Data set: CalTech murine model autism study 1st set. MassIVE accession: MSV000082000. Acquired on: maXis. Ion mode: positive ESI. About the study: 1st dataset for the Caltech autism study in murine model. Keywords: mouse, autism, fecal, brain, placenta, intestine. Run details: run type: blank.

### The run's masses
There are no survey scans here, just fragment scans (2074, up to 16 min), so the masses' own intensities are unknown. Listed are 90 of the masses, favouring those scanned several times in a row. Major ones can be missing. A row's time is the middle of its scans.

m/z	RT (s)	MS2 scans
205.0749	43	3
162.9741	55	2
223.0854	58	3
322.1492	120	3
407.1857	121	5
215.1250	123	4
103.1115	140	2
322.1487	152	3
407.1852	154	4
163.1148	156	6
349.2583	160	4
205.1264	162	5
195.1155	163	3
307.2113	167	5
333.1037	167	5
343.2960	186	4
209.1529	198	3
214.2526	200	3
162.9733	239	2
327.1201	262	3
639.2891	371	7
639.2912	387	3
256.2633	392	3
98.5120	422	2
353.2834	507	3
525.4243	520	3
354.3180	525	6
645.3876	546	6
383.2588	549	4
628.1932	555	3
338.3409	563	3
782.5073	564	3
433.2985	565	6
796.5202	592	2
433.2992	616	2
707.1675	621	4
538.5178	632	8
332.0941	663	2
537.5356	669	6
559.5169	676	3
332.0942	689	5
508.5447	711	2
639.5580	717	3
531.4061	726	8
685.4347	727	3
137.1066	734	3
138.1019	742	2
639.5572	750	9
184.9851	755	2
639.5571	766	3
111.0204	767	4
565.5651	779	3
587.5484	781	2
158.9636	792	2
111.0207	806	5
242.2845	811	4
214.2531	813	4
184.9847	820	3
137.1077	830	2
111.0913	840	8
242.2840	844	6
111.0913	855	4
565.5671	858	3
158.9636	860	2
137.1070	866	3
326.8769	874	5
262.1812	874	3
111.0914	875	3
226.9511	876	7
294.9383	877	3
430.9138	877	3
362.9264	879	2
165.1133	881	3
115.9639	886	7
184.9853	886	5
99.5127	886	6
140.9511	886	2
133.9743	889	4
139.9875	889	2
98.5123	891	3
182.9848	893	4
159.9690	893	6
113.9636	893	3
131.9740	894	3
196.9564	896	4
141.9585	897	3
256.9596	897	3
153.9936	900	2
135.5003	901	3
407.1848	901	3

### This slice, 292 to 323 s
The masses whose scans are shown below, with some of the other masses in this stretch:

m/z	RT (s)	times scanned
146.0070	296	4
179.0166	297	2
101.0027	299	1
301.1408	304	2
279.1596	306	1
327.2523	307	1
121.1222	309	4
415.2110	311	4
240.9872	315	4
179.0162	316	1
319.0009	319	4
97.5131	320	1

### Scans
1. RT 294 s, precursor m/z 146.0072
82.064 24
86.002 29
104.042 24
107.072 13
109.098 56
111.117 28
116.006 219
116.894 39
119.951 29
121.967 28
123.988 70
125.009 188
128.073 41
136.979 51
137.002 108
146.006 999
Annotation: No annotation.

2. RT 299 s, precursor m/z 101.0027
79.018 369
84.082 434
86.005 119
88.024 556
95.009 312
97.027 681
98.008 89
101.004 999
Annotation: No confident match or formula.

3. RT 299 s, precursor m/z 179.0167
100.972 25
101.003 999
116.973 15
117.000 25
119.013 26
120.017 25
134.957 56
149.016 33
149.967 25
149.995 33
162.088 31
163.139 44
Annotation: Tentative composition C4H12NaO2S2+. This scan alone may not settle the call.
Assigned peaks:
  101.003: C2H6NaOS+ (C2H6OS lost)

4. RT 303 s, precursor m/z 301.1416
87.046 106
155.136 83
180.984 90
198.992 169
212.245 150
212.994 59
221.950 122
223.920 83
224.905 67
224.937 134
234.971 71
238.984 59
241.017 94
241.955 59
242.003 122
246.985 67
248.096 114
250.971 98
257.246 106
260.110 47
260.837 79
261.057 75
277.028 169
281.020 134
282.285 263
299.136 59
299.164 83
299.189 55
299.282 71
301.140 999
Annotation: Tentative composition C16H22NaO4+. This ion alone may not settle the call. Much of the strong signal is not assigned to this ion.

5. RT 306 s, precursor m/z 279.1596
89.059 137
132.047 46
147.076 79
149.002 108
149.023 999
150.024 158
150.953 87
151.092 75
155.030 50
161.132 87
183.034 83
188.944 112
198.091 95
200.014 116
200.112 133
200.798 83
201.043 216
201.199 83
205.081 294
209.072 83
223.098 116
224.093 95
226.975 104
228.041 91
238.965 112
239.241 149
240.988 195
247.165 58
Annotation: Tentatively Dibutyl phthalate, CCCCOC(=O)c1ccccc1C(=O)OCCCC or a related isomer (C16H22O4, [M+H]+).

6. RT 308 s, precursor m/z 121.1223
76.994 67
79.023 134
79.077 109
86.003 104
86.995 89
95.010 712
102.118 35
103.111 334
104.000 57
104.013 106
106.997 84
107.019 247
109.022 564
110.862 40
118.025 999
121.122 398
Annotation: Neutral losses: H2O to 103.111. Low-mass fragments fit 103.111 C6H15O+.

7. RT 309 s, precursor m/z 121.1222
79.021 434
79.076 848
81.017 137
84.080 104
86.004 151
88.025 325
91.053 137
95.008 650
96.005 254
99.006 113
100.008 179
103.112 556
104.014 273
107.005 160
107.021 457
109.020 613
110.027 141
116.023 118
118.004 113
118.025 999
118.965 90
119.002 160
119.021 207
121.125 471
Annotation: Neutral losses: H2O to 103.112, C3H6 to 79.076. Low-mass fragments fit 103.112 C6H15O+.

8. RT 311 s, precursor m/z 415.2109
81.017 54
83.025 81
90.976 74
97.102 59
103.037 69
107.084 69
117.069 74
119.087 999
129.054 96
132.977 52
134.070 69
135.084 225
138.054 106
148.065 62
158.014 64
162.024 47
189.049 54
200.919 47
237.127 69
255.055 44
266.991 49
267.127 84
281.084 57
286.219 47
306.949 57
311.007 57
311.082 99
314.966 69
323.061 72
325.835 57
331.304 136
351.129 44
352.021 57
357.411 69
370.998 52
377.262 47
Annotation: Tentative composition C22H32NaO6+.

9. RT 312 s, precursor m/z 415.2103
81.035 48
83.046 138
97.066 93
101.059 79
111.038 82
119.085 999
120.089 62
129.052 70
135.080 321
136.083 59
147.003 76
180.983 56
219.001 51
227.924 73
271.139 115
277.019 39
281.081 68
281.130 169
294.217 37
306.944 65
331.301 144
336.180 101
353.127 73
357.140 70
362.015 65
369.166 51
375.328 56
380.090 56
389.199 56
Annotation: C24H31O6+; most likely C24H30O6 as [M+H]+. No structure assigned.
Assigned peaks:
  97.066: C6H9O+
  101.059: C5H9O2+
  119.085: C9H11+
  135.080: C9H11O+
  281.130: C22H17+
  369.166: C22H25O5+ (C2H6O lost)

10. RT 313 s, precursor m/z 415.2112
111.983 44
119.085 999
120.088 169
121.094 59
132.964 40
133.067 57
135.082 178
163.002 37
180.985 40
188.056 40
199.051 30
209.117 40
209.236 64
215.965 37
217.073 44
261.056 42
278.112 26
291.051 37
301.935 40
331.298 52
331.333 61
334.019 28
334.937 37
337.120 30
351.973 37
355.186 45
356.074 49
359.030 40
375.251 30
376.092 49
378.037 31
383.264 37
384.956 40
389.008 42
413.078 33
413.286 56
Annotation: C24H31O6+; most likely C24H30O6 as [M+H]+. No structure assigned.
Assigned peaks:
  119.085: C9H11+
  209.117: C12H17O3+

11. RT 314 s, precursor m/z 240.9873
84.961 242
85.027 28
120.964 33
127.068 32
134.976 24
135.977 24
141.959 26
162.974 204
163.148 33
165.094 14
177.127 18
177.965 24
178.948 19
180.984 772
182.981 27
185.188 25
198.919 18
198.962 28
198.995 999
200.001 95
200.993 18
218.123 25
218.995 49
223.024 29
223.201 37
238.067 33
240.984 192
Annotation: Reads as inorganic or metal-containing ion.

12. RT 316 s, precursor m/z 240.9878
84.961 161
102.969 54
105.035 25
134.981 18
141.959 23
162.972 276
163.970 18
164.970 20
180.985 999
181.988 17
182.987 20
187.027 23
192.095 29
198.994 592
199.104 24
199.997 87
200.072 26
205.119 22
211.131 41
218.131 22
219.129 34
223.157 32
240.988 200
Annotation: Reads as inorganic or metal-containing ion.

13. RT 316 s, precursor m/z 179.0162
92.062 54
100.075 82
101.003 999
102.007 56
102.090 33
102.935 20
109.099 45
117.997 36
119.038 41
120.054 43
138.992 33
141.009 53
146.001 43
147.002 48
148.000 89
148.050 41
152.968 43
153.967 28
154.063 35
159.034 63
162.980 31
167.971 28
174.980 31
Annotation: Tentative composition C4H12NaO2S2+. This scan alone may not settle the call.
Assigned peaks:
  101.003: C2H6NaOS+ (C2H6OS lost)

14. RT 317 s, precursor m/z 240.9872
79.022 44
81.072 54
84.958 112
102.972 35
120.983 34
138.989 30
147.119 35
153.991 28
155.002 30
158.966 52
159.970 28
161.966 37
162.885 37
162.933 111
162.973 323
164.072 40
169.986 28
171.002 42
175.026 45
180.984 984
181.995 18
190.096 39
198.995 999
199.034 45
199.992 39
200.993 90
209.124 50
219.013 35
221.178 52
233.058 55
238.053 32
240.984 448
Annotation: Reads as inorganic or metal-containing ion.

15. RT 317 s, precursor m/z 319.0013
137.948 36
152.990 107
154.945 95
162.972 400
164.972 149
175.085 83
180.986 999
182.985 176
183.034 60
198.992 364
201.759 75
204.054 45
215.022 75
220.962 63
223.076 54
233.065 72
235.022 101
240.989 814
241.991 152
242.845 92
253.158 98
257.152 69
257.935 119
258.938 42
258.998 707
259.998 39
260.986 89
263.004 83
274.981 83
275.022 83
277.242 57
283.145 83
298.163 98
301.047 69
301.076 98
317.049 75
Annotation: Likely iron adduct ion: FeC6H17NO8S+.

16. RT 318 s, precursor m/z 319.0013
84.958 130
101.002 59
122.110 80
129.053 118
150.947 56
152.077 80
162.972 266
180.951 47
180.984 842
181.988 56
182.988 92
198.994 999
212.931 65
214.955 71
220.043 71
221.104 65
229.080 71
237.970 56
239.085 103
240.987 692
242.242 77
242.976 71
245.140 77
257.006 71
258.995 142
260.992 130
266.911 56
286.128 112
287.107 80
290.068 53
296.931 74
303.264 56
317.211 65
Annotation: Likely iron adduct ion: FeC6H17NO8S+.

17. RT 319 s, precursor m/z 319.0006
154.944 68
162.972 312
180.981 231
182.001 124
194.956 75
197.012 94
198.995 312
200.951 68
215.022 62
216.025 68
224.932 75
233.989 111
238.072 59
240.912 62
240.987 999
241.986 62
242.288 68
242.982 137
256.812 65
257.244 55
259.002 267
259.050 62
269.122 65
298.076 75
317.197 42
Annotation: Likely iron adduct ion: FeC6H17NO8S+.

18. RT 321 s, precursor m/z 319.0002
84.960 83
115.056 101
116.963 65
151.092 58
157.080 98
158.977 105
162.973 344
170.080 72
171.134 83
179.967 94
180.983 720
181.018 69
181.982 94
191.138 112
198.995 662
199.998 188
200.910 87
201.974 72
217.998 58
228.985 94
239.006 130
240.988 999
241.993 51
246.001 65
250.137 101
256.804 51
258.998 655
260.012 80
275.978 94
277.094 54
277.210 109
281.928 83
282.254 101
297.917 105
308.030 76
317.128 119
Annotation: Likely iron adduct ion: FeC6H17NO8S+.

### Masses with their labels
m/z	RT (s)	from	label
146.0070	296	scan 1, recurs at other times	not assigned (perhaps background, or a peak's tail)
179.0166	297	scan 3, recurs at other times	tentatively C4H12NaO2S2+ (perhaps background, or a peak's tail)
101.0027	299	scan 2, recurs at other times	not assigned (perhaps background, or a peak's tail)
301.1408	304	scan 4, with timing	probably [M+Na]+ of the molecule that gives 279.1596 (tentatively Dibutyl phthalate or an isomer), usually a lab contaminant
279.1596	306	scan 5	tentatively Dibutyl phthalate or an isomer, C16H22O4 [M+H]+, usually a lab contaminant
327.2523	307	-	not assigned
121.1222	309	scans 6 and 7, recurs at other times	not assigned (perhaps background, or a peak's tail)
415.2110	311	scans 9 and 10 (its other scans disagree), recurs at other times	probably C24H30O6 [M+H]+ (perhaps background, or a peak's tail)
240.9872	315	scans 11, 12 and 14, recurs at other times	probably an inorganic or metal-containing ion (perhaps background, or a peak's tail)
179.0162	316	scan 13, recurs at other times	tentatively C4H12NaO2S2+ (perhaps background, or a peak's tail)
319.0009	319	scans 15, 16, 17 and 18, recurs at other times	probably an iron adduct ion (perhaps background, or a peak's tail)
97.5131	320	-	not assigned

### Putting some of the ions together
- At 306 s, 2 masses probably come from one molecule, tentatively Dibutyl phthalate or an isomer (C16H22O4), usually a lab contaminant: 279.1596 [M+H]+ and 301.1408 [M+Na]+.